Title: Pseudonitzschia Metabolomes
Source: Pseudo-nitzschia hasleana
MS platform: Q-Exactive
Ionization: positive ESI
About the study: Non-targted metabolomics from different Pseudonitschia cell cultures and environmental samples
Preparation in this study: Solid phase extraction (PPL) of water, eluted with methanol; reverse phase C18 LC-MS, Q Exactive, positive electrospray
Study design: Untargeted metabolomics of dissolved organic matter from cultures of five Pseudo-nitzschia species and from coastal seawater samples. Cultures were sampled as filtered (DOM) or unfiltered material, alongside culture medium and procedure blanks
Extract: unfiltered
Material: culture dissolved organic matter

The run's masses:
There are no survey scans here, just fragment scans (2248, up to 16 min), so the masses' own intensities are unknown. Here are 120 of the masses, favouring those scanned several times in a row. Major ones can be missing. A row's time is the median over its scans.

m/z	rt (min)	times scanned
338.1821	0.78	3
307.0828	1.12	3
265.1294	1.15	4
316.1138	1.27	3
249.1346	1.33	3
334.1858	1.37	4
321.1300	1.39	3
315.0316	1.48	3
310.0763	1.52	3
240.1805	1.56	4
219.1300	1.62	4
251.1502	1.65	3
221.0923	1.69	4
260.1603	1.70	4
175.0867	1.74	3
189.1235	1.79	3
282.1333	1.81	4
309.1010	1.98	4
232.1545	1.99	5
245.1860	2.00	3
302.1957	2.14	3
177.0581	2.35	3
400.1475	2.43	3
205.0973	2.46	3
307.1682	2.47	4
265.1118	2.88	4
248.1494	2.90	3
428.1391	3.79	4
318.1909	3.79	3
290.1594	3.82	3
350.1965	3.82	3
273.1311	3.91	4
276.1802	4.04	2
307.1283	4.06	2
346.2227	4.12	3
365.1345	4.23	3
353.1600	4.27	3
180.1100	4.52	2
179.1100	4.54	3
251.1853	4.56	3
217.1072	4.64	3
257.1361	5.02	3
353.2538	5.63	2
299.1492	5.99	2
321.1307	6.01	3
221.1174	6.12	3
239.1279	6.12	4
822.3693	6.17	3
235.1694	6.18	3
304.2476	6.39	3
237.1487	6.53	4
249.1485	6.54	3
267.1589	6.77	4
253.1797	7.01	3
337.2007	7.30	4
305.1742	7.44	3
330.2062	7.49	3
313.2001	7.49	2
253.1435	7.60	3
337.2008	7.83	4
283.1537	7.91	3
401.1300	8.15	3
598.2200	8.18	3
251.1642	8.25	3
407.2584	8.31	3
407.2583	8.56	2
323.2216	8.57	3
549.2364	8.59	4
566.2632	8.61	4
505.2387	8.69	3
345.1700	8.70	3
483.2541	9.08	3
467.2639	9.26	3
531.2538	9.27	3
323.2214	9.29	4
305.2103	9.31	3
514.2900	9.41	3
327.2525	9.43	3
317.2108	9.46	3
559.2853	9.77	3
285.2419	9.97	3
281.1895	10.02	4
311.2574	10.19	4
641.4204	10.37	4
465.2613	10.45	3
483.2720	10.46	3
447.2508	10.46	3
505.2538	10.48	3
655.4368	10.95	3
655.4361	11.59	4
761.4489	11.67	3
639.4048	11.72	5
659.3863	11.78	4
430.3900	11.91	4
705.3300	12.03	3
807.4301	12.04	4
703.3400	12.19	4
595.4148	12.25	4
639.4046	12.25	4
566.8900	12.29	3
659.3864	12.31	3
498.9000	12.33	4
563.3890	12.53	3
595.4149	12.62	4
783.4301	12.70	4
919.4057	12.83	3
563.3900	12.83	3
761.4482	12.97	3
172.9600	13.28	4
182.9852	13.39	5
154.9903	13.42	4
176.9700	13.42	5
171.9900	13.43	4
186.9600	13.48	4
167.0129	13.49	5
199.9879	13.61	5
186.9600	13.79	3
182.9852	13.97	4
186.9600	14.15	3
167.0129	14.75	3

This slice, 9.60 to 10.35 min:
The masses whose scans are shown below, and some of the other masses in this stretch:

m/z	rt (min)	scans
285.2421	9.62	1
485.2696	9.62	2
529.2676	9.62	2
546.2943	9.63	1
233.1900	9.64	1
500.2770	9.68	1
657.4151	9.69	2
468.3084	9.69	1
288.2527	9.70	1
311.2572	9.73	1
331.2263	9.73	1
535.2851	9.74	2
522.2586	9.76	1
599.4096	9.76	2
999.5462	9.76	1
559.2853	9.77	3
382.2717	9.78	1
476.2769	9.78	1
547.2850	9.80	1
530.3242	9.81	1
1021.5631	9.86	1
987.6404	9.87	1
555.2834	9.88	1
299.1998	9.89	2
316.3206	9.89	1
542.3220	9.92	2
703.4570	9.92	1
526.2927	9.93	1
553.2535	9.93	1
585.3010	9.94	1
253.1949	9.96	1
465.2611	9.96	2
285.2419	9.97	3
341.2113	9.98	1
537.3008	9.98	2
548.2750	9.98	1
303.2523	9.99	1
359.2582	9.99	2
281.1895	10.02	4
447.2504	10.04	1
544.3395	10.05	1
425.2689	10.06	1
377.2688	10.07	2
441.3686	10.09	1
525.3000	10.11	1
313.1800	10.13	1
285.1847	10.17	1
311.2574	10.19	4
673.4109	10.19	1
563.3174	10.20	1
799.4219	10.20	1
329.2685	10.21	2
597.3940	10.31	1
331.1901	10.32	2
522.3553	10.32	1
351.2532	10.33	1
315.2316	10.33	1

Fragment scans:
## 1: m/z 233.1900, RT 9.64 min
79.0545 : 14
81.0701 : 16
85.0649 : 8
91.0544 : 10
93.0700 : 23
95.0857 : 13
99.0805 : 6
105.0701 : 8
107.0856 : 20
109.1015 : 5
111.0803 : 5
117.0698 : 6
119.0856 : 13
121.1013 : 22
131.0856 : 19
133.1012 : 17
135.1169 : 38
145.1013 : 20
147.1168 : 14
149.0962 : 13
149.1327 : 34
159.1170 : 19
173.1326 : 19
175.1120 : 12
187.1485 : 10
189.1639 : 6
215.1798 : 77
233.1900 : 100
Fragments: 215.1798 C16H23+, 135.1169 C10H15+. Composition C16H25O+; not identified further.

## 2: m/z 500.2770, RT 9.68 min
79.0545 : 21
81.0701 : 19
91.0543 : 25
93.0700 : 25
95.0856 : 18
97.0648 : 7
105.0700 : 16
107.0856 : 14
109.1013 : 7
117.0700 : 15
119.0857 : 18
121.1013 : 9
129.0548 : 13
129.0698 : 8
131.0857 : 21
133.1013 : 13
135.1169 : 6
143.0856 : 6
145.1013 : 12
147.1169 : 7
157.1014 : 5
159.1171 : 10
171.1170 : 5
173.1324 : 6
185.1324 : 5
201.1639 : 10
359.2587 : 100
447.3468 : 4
Fragments: 359.2587 C23H35O3+, 93.0700 C7H9+, 91.0543 C7H7+, 79.0545 C6H7+. Level 3: LPE 20:5 | C25H42NO7P | [M+H]+.

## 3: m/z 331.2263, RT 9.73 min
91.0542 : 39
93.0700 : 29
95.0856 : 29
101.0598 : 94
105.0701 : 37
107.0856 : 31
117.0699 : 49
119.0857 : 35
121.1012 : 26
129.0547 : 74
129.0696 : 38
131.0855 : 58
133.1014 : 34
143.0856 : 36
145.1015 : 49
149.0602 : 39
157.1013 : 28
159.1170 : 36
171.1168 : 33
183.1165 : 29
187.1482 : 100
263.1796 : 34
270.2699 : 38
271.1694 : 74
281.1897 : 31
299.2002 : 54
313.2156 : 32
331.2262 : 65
Fragment formulas: 187.1482 C14H19+, 101.0598 C5H9O2+. Composition C21H31O3+; not identified further.

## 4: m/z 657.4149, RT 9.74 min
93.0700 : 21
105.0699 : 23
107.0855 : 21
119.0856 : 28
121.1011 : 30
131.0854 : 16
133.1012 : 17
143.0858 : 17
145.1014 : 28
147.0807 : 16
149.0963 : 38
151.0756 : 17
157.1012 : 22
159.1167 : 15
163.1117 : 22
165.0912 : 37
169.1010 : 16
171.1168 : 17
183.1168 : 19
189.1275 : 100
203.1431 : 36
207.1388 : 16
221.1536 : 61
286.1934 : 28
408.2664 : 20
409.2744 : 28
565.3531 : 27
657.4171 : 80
Fragments: 221.1536 C14H21O2+, 189.1275 C13H17O+, 165.0912 C10H13O2+, 149.0963 C10H13O+. Best ion formula, uncertain: C42H57O6+.

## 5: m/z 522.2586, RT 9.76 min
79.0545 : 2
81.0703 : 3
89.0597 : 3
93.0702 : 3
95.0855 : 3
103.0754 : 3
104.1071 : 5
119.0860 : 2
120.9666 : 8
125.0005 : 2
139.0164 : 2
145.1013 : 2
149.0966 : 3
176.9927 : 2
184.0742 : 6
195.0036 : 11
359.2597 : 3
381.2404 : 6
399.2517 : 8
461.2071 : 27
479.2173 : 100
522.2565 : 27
Appears at about the same time as scan 2, and the two masses fit one molecule, C25H42NO7P, as [M+H]+ there and [M+Na]+ here. The ion is then C25H42NNaO7P+.

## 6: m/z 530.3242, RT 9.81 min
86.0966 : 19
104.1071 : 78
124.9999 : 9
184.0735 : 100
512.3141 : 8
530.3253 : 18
Peaks explained: 184.0735 C5H15NO4P+, 104.1071 C5H14NO+, 86.0966 C5H12N+. Fragments are those of a lysophosphatidylcholine. Mass fits LPC 19:4, C27H48NO7P, as [M+H]+.

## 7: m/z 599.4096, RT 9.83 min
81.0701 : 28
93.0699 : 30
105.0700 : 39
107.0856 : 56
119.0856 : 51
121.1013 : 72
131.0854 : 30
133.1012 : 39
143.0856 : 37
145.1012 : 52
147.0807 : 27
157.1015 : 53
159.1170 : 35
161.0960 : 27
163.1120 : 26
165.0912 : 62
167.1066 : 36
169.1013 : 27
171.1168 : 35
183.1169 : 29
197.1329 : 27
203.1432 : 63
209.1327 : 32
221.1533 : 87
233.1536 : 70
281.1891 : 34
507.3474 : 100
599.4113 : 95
Assigned ions: 507.3474 C33H47O4+, 233.1536 C15H21O2+, 221.1533 C14H21O2+, 121.1013 C9H13+. Composition C40H55O4+; not identified further. Class: Prenol lipids.

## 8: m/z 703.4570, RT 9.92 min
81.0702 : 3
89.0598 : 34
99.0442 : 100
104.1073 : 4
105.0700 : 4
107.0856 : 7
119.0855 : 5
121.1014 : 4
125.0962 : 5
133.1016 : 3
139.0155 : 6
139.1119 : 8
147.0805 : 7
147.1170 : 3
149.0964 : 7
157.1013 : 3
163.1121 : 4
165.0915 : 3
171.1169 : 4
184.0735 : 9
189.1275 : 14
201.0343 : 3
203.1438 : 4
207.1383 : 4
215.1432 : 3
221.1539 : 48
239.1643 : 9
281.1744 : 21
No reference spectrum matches. Formula candidates: C44H63O7+ 0.79. Top candidate: [M+H]+ of C44H62O7. If C44H63O7+: assigned product ions: 281.1744 C16H25O4+, 221.1539 C14H21O2+, 99.0442 C5H7O2+.

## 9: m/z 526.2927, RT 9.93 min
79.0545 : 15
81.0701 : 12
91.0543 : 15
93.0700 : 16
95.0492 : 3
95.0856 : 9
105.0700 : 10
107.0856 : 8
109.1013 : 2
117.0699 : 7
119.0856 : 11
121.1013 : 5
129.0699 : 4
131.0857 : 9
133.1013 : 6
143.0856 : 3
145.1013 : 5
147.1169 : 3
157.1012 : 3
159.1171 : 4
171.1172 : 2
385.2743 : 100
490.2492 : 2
Assigned ions: 385.2743 C25H37O3+, 119.0856 C9H11+, 93.0700 C7H9+, 91.0543 C7H7+, 81.0701 C6H9+, 79.0545 C6H7+. lysophosphatidylethanolamine; LPE 22:6; C27H44NO7P; [M+H]+.

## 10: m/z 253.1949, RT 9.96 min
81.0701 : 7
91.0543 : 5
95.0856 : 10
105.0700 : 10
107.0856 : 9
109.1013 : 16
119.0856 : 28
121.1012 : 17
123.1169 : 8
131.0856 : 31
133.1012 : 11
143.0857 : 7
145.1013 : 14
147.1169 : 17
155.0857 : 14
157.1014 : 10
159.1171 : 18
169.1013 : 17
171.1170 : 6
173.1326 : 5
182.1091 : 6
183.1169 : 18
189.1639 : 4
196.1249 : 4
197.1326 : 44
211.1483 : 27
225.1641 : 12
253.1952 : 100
Fragment formulas: 197.1326 C15H17+, 131.0856 C10H11+. Composition C19H25+; not identified further.

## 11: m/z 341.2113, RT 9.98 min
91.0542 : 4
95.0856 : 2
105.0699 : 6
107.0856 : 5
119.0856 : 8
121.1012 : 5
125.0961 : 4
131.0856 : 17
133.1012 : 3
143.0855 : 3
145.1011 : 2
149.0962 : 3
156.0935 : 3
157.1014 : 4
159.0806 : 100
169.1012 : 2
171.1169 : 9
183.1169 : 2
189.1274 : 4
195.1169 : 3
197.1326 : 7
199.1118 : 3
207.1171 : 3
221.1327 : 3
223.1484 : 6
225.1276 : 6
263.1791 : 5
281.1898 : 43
Fragment formulas: 281.1898 C20H25O+, 159.0806 C11H11O+. Composition C22H29O3+; not identified further.

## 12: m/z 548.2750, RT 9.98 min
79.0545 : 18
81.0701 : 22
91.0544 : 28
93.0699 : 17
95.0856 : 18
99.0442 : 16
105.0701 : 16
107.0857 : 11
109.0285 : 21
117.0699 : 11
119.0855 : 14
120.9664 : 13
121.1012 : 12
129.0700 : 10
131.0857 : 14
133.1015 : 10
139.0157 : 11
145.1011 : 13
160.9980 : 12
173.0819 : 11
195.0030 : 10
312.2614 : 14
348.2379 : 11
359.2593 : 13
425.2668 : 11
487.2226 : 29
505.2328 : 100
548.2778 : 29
Elutes with scan 9, and the two masses fit one molecule, C27H44NO7P, as [M+H]+ there and [M+Na]+ here. So this ion is probably C27H44NNaO7P+.

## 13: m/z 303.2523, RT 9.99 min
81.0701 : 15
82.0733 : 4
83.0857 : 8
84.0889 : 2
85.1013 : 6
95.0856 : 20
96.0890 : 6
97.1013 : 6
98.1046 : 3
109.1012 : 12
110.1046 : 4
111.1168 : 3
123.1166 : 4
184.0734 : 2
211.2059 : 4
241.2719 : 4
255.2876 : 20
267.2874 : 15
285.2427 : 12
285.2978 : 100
Best ion formula, uncertain: C17H35O4+. This scan alone may not settle the call. Some main peaks are unassigned, so the spectrum may be mixed.

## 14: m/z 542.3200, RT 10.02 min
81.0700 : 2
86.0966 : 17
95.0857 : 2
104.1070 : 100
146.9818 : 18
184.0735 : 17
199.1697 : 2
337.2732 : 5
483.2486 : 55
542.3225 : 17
Assigned product ions: 483.2486 C23H41NaO7P+, 146.9818 C2H5NaO4P+, 104.1070 C5H14NO+. C26H50NNaO7P+; most likely C26H50NO7P as [M+Na]+. No structure assigned. Class: Glycerophospholipids.

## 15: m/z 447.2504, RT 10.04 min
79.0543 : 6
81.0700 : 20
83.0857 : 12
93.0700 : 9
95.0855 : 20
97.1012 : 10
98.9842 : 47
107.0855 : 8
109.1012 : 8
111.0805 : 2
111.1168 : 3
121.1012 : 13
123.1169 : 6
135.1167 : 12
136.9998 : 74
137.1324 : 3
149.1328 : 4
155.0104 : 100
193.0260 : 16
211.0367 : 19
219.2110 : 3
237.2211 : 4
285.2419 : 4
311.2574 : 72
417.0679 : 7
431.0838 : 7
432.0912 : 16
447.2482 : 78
Composition C27H36NaO4+; not identified further. This ion alone may not settle the call.

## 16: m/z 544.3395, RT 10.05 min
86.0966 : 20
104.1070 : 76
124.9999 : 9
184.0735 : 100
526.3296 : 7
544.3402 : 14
Peaks explained: 184.0735 C5H15NO4P+, 104.1070 C5H14NO+. Fragments are those of a lysophosphatidylcholine. Mass fits LPC 20:4, C28H50NO7P, as [M+H]+.

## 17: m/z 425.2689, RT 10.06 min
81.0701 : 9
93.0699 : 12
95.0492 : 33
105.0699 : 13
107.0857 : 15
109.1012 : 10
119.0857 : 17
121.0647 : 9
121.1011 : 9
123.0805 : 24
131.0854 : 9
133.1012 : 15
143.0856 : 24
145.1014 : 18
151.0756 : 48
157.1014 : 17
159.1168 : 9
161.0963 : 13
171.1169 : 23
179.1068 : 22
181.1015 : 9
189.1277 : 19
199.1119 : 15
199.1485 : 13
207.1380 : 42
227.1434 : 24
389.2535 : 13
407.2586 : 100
Fragment formulas: 407.2586 C27H35O3+, 207.1380 C13H19O2+, 151.0756 C9H11O2+. Composition C27H37O4+; not identified further.

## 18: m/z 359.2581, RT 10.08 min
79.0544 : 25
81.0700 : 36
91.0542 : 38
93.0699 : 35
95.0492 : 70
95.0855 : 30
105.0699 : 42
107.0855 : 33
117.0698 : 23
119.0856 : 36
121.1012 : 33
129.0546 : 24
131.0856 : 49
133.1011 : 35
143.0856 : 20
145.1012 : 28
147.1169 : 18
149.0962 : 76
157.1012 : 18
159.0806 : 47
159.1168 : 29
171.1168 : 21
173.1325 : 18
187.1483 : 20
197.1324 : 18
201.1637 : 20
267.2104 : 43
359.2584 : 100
Fragments: 149.0962 C10H13O+, 95.0492 C6H7O+. Composition C23H35O3+; not identified further.

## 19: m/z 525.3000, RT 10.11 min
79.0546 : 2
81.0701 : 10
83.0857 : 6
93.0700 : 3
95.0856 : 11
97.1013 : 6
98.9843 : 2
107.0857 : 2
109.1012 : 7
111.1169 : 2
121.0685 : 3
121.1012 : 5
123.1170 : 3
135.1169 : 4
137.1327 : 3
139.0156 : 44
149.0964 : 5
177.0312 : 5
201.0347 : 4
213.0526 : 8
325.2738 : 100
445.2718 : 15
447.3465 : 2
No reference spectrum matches. No formula scored well. Low-mass fragments fit 109.1012 C8H13+, 97.1013 C7H13+, 95.0856 C7H11+, 83.0857 C6H11+, 81.0701 C6H9+.

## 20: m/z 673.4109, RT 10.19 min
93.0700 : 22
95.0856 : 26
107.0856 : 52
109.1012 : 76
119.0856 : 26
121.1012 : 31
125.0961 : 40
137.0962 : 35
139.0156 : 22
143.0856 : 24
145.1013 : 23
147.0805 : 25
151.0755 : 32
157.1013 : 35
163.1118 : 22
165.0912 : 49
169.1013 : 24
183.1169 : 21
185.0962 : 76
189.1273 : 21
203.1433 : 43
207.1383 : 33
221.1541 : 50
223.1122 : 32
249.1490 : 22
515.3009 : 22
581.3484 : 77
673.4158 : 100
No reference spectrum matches. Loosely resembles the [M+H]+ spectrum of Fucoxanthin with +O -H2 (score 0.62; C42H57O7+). Formula candidates: C42H57O7+ 0.32. Low-mass fragments fit 165.0912 C10H13O2+, 137.0962 C9H13O+, 125.0961 C8H13O+, 109.1012 C8H13+, 107.0856 C8H11+.

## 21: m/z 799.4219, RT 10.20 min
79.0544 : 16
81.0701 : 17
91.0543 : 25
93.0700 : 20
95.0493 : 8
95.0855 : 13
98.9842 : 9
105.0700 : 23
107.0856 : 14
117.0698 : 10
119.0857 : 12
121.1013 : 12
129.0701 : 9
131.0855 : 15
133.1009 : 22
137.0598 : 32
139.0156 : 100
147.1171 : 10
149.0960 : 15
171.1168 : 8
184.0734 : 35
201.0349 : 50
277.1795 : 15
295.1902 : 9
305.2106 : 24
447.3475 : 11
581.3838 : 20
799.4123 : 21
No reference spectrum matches. No formula scored well. Low-mass fragments fit 133.1009 C10H13+, 105.0700 C8H9+, 93.0700 C7H9+, 91.0543 C7H7+, 81.0701 C6H9+.

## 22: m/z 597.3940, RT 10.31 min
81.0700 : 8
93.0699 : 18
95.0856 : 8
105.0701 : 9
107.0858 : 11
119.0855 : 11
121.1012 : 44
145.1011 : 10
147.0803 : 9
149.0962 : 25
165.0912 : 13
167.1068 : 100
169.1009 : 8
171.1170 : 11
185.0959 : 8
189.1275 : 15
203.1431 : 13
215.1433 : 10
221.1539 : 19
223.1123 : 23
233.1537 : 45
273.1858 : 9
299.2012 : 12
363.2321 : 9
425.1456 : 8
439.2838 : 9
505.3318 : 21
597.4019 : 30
Fragment formulas: 505.3318 C33H45O4+, 233.1537 C15H21O2+, 223.1123 C16H15O+, 167.1068 C10H15O2+, 149.0962 C10H13O+, 121.1012 C9H13+. Best ion formula, uncertain: C40H53O4+.

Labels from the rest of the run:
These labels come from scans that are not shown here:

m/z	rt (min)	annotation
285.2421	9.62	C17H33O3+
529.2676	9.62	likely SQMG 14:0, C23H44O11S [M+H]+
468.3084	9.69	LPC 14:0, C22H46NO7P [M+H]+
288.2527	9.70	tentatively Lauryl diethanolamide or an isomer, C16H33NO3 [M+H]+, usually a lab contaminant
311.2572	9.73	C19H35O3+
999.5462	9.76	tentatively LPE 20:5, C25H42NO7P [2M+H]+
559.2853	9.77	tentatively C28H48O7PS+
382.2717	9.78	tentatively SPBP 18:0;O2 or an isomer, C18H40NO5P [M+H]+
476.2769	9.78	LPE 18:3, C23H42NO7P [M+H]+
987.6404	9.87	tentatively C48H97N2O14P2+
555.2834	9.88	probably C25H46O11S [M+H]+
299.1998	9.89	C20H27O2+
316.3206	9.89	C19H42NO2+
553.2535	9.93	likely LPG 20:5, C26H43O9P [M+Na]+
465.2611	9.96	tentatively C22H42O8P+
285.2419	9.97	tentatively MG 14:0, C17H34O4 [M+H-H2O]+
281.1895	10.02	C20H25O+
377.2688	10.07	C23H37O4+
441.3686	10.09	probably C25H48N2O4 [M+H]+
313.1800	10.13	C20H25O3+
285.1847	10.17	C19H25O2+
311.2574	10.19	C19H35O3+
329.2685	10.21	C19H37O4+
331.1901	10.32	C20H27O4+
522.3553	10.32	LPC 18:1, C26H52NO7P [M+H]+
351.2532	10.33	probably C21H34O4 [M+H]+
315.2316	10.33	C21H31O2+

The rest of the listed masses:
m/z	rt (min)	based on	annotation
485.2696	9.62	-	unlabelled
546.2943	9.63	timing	probably [M+NH4]+ of the molecule that gives 529.2676 (likely SQMG 14:0)
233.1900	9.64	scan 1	C16H25O+
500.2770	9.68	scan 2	LPE 20:5, C25H42NO7P [M+H]+
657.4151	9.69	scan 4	tentatively C42H57O6+
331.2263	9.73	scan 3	C21H31O3+
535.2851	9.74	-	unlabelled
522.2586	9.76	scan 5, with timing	probably [M+Na]+ of the molecule that gives 500.2770 (LPE 20:5)
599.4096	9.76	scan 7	C40H55O4+
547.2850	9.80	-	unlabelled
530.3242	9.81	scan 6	LPC 19:4, C27H48NO7P [M+H]+
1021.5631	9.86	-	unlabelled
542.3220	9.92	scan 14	probably C26H50NO7P [M+Na]+
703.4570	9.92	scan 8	unlabelled
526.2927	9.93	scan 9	LPE 22:6, C27H44NO7P [M+H]+
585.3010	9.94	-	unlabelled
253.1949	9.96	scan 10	C19H25+
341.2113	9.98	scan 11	C22H29O3+
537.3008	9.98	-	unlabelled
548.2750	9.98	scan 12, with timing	probably [M+Na]+ of the molecule that gives 526.2927 (LPE 22:6)
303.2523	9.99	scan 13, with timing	probably [M+H]+ of the molecule that gives 285.2419 (tentatively MG 14:0)
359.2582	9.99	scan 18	C23H35O3+
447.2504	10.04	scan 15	probably C27H36NaO4+
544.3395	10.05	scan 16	LPC 20:4, C28H50NO7P [M+H]+
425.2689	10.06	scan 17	C27H37O4+
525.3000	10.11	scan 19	unlabelled
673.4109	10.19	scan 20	unlabelled
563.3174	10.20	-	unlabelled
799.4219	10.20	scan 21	unlabelled
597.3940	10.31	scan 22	tentatively C40H53O4+

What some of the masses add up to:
- At 9.62 min, 2 masses probably come from one molecule, likely SQMG 14:0 (C23H44O11S): 529.2676 [M+H]+ and 546.2943 [M+NH4]+.
- At 9.68 min, 2 masses probably come from one molecule, LPE 20:5 (C25H42NO7P): 500.2770 [M+H]+ and 522.2586 [M+Na]+.
- At 9.93 min, 2 masses probably come from one molecule, LPE 22:6 (C27H44NO7P): 526.2927 [M+H]+ and 548.2750 [M+Na]+.
- At 9.97 min, 2 masses probably come from one molecule, tentatively MG 14:0 (C17H34O4): 285.2419 [M+H-H2O]+ and 303.2523 [M+H]+.